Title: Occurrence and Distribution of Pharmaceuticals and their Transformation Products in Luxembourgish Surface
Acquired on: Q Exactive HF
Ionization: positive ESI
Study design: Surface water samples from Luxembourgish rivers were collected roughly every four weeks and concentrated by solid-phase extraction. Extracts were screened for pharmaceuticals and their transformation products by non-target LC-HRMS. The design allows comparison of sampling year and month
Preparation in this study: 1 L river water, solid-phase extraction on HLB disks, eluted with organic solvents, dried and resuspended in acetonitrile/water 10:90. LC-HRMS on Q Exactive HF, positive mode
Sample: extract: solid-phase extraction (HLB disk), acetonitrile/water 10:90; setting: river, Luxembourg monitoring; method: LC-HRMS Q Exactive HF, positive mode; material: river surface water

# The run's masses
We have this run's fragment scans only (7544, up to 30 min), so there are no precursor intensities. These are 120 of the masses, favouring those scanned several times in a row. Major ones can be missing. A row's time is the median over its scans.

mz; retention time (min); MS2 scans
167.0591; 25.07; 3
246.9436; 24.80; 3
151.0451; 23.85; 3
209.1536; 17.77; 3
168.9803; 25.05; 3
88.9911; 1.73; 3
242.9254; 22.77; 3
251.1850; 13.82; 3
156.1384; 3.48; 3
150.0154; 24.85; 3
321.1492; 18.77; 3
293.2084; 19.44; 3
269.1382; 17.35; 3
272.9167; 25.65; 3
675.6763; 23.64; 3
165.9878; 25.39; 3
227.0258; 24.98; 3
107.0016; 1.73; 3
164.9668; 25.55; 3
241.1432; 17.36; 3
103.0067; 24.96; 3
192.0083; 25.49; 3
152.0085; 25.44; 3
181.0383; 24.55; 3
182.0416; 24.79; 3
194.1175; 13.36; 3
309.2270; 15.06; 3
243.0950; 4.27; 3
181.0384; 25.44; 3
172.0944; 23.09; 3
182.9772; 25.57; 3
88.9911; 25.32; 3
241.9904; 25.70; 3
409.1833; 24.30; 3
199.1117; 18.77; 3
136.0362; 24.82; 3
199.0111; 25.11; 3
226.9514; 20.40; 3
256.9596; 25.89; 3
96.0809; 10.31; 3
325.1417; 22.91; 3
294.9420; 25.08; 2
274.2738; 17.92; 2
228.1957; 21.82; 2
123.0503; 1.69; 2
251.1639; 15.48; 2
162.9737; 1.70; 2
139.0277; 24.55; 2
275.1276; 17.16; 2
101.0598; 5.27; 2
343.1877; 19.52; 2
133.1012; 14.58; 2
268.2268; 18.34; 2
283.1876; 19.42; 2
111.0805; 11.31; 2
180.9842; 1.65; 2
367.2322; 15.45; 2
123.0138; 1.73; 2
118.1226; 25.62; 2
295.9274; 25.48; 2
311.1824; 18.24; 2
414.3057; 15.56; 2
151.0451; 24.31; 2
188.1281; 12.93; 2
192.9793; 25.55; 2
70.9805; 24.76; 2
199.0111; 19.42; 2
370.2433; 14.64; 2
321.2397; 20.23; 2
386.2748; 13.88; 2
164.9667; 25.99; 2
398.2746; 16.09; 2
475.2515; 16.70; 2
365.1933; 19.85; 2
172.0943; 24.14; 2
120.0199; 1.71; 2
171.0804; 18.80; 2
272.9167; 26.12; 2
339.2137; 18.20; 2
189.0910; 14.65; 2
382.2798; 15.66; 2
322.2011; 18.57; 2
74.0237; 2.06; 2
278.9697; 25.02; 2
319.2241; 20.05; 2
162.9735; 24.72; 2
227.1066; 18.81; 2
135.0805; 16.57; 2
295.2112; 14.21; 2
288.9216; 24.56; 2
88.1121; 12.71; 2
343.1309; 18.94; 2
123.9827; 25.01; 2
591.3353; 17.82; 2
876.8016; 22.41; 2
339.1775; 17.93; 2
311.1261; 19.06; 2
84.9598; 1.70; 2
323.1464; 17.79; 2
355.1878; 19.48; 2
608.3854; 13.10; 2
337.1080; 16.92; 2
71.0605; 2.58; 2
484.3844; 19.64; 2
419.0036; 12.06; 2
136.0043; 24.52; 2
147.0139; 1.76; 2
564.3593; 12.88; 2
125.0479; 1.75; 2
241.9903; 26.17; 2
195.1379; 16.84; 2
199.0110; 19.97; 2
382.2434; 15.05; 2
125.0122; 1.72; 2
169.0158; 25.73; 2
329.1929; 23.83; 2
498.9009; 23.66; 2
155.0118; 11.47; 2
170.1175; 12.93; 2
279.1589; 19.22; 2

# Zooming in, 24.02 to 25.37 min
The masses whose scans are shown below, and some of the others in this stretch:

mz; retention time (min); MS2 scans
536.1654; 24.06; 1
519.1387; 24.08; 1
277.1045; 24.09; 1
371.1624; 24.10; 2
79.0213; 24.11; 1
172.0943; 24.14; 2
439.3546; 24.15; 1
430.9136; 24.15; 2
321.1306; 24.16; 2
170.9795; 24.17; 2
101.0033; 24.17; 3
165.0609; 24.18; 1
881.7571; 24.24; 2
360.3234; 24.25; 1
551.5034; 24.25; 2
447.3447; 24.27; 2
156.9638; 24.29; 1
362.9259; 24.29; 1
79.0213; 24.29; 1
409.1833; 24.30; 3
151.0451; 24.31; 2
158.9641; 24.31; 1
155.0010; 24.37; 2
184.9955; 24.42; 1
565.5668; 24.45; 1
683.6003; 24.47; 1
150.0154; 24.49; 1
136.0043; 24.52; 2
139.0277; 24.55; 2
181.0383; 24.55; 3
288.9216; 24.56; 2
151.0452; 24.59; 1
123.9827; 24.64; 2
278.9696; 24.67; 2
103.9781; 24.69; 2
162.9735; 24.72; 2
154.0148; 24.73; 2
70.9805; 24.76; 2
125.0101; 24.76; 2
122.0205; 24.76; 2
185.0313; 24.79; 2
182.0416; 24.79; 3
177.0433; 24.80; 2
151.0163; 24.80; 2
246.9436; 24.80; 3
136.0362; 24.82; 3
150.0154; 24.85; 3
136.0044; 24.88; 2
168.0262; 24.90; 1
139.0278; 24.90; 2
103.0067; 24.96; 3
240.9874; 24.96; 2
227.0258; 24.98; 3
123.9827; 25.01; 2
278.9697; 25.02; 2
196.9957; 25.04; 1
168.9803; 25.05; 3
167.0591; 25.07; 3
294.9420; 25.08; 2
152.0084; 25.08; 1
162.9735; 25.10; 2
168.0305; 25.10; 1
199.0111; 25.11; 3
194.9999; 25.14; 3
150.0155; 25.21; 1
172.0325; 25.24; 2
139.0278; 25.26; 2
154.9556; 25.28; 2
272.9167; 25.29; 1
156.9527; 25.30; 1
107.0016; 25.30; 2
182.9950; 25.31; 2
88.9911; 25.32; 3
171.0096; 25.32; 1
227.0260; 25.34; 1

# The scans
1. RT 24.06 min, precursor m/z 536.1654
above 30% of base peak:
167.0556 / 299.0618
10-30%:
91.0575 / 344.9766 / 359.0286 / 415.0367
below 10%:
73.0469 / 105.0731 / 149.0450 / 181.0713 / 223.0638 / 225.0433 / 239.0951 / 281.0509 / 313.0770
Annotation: Reads as siloxane background ion. Confidence 0.95.

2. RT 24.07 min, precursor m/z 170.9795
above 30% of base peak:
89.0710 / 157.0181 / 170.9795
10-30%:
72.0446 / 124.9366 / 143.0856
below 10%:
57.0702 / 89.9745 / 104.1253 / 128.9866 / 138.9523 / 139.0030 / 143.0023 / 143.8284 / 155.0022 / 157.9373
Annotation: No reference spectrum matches. Formula: undetermined.

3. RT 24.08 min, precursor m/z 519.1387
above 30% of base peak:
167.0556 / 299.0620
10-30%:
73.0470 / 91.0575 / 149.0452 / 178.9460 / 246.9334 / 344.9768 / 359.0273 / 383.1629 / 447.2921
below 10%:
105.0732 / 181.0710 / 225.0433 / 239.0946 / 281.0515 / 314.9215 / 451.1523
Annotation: Reads as siloxane background ion. Confidence 0.95.

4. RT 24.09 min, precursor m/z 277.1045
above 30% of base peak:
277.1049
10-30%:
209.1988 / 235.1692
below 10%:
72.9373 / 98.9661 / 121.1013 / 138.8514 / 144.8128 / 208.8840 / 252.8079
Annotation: Ion formula probably C13H18NaO5+. This scan alone may not settle the call.

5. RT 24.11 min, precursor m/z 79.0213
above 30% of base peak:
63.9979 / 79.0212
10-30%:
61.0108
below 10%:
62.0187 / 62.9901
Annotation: Dimethyl sulfoxide, C[S+](C)[O-]; C2H6OS, [M+H]+. No standard was run. Confidence 0.90.
Candidates for C2H6OS [M+H]+, with the chance of each:
Dimethyl sulfoxide, C[S+](C)[O-]: 0.90
other: 0.10

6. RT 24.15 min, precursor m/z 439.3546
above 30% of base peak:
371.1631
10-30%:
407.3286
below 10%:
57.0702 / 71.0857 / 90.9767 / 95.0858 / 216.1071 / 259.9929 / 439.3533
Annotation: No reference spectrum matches. Formula: undetermined. Precursor loses CH4O to 407.3286. Low-mass fragments fit 71.0857 C5H11+, 57.0702 C4H9+.

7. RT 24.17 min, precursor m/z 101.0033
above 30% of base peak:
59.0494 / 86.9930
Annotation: Composition C2H6NaOS+; not identified further. This ion alone may not settle the call.

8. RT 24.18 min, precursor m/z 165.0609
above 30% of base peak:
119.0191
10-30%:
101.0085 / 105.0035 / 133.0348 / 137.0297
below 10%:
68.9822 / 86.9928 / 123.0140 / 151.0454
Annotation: Likely magnesium adduct ion: MgC4H13O5+. Confidence 0.94.

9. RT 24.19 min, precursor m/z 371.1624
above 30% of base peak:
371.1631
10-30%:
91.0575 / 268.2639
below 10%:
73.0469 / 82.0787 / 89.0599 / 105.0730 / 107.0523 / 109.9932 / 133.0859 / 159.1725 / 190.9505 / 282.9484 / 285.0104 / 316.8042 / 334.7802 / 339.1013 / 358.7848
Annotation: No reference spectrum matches. Formula: undetermined. Low-mass fragments fit 133.0859 C6H13O3+, 89.0599 C4H9O2+.

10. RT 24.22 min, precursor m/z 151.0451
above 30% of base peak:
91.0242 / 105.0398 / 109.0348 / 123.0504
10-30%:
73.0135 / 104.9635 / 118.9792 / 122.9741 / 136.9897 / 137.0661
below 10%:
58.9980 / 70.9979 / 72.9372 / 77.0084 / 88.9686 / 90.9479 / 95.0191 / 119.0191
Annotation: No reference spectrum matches. Formula: undetermined. Precursor loses CO to 123.0504, C2H2O to 109.0348, CH2O2 to 105.0398, C2H4O2 to 91.0242.

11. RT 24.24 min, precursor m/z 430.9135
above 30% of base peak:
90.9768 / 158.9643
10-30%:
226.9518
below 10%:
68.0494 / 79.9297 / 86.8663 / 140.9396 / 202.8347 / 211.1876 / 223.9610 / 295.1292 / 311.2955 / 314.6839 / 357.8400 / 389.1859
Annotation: Reads as salt cluster ion. Confidence 0.84.

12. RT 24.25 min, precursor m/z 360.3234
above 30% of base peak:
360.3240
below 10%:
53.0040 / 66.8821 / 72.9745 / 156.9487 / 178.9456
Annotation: Composition C22H43NNaO+; not identified further. This ion alone may not settle the call.

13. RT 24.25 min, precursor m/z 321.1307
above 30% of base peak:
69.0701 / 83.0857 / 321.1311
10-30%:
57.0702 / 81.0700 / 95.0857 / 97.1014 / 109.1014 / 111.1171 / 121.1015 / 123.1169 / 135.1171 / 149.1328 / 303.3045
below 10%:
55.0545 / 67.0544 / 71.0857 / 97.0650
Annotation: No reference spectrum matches. Formula candidates: C21H21OS+, score 0.23; C15H22NaO6+, score 0.09. Low-mass fragments fit 97.1014 C7H13+, 95.0857 C7H11+, 83.0857 C6H11+, 81.0700 C6H9+, 69.0701 C5H9+.

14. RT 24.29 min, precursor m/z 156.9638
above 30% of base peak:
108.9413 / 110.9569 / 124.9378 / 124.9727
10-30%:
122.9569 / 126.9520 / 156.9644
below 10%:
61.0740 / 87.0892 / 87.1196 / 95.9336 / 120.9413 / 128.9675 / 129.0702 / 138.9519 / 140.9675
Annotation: Reads as inorganic or metal-containing ion. Confidence 0.80.

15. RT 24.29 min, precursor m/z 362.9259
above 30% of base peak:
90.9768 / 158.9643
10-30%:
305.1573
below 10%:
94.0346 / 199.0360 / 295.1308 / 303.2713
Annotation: Reads as salt cluster ion. This scan alone may not settle the call. Confidence 0.92.

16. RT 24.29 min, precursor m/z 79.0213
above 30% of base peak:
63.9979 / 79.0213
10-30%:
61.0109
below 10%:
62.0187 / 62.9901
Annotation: Dimethyl sulfoxide, C[S+](C)[O-]; C2H6OS, [M+H]+. No standard was run. Confidence 0.90.
Candidates for C2H6OS [M+H]+, with the chance of each:
Dimethyl sulfoxide, C[S+](C)[O-]: 0.90
other: 0.10

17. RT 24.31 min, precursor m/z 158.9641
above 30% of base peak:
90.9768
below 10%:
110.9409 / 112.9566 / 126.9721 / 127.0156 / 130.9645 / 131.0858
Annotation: Reads as salt cluster ion. Confidence 0.80.

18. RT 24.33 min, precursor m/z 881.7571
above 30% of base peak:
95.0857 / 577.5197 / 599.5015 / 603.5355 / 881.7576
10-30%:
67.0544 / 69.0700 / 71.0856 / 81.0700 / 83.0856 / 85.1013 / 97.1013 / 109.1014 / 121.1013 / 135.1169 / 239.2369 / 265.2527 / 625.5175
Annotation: Fragment formulas: 603.5355 C39H71O4+, 599.5015 C37H68NaO4+, 109.1014 C8H13+, 95.0857 C7H11+, 83.0856 C6H11+, 81.0700 C6H9+. C55H102NaO6+; most likely C55H102O6 as [M+Na]+. No structure assigned. Confidence 0.92. Class: Glycerolipids.

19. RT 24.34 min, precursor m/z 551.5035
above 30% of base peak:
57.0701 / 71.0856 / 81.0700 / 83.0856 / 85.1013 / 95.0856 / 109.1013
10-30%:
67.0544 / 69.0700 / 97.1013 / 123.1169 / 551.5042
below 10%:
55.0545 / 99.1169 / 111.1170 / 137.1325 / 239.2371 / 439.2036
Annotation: Assigned ions: 95.0856 C7H11+, 71.0856 C5H11+, 57.0701 C4H9+. Ion formula probably C35H67O4+.

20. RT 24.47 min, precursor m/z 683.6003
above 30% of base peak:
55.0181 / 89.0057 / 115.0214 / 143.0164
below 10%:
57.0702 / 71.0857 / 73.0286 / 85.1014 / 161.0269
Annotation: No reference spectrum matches. Formula candidates: C42H83O4S+, score 0.33. Low-mass fragments fit 73.0286 C3H5O2+, 55.0181 C3H3O+.

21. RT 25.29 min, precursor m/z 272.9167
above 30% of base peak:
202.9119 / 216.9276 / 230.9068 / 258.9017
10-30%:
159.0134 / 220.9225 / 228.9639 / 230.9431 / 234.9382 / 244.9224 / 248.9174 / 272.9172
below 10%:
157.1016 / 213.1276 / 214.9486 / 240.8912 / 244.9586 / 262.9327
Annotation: Reads as inorganic or metal-containing ion. Confidence 0.80.

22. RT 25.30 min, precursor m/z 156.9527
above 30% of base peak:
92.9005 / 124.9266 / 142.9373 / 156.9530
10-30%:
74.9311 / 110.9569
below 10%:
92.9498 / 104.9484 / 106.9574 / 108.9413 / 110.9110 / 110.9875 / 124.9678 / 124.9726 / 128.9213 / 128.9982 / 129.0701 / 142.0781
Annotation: Reads as inorganic or metal-containing ion. Confidence 0.80.

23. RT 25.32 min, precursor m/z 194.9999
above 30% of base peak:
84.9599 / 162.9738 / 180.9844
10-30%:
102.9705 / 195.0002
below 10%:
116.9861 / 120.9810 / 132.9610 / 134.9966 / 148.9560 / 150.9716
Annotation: Reads as inorganic or metal-containing ion. Confidence 0.80.

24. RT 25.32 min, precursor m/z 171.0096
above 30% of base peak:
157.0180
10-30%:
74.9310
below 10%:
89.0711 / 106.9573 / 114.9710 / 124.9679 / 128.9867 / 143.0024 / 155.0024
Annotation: Likely calcium adduct ion: CaC3H12O3Cl+. This scan alone may not settle the call. Confidence 0.69.

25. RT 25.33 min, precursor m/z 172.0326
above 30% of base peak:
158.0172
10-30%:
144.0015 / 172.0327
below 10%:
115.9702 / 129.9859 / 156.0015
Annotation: Reads as metal adduct ion. Confidence 0.56.

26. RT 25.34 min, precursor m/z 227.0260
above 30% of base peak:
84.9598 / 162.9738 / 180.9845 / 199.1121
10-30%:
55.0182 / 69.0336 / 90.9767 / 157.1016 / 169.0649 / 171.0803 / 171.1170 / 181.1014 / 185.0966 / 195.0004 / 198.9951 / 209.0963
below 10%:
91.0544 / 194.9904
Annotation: Reads as inorganic or metal-containing ion. This scan alone may not settle the call. Confidence 0.78.

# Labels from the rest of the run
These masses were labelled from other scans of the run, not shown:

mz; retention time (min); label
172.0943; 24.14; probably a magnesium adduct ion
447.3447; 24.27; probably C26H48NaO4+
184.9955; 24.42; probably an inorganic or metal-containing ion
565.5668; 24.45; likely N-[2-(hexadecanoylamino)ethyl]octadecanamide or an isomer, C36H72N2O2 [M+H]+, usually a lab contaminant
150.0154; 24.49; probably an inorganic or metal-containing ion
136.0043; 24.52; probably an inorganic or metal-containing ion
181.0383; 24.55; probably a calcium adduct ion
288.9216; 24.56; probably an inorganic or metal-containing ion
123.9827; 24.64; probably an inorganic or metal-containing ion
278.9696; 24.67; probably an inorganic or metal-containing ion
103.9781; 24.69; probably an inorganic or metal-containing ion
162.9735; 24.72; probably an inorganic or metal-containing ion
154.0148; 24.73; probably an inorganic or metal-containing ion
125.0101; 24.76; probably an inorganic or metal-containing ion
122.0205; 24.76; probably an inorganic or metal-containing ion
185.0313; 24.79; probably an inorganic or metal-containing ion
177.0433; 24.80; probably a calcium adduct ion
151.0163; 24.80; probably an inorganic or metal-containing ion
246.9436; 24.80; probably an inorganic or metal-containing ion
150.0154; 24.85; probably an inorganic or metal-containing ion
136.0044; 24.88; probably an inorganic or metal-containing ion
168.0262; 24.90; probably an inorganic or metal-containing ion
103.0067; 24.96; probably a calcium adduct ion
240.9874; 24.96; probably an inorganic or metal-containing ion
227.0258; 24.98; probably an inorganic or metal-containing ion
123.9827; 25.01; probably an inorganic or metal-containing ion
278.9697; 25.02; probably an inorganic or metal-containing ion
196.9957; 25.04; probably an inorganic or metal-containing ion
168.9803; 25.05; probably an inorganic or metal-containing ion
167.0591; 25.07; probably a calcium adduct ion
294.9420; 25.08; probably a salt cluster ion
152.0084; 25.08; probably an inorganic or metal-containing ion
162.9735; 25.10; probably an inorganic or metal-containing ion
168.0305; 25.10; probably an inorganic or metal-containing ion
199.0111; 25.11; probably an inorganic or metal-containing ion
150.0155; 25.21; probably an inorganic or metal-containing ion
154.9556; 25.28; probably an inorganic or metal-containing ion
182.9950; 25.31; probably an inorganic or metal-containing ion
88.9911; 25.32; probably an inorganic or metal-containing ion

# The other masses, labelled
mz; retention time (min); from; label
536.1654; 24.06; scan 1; probably a siloxane background ion
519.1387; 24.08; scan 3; probably a siloxane background ion
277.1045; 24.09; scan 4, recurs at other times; tentatively C13H18NaO5+ (perhaps background, or a peak's tail)
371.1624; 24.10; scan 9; unknown
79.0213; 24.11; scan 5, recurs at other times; Dimethyl sulfoxide, C2H6OS [M+H]+, usually a lab contaminant (perhaps background, or a peak's tail)
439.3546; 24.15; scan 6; unknown
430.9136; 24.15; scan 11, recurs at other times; probably a salt cluster ion (perhaps background, or a peak's tail)
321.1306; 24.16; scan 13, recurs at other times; unknown (perhaps background, or a peak's tail)
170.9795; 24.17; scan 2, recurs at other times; unknown (perhaps background, or a peak's tail)
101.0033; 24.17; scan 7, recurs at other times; probably C2H6NaOS+ (perhaps background, or a peak's tail)
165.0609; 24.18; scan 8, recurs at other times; probably a magnesium adduct ion (perhaps background, or a peak's tail)
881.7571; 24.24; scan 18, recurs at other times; probably C55H102O6 [M+Na]+ (perhaps background, or a peak's tail)
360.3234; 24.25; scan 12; probably C22H43NNaO+
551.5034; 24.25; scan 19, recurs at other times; tentatively C35H67O4+ (perhaps background, or a peak's tail)
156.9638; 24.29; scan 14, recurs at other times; probably an inorganic or metal-containing ion (perhaps background, or a peak's tail)
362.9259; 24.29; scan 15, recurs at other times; probably a salt cluster ion (perhaps background, or a peak's tail)
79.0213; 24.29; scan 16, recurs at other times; Dimethyl sulfoxide, C2H6OS [M+H]+, usually a lab contaminant (perhaps background, or a peak's tail)
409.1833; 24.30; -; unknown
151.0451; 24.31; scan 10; unknown
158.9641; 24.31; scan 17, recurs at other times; probably a salt cluster ion (perhaps background, or a peak's tail)
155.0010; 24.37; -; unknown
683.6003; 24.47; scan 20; unknown
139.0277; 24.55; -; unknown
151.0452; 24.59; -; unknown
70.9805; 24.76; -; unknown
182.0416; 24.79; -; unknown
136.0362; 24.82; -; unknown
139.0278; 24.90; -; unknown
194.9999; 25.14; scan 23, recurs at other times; probably an inorganic or metal-containing ion (perhaps background, or a peak's tail)
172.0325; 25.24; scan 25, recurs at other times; probably a metal adduct ion (perhaps background, or a peak's tail)
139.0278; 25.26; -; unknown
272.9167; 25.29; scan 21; probably an inorganic or metal-containing ion
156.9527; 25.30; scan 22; probably an inorganic or metal-containing ion
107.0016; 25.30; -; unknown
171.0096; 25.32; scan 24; probably a calcium adduct ion
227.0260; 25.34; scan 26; probably an inorganic or metal-containing ion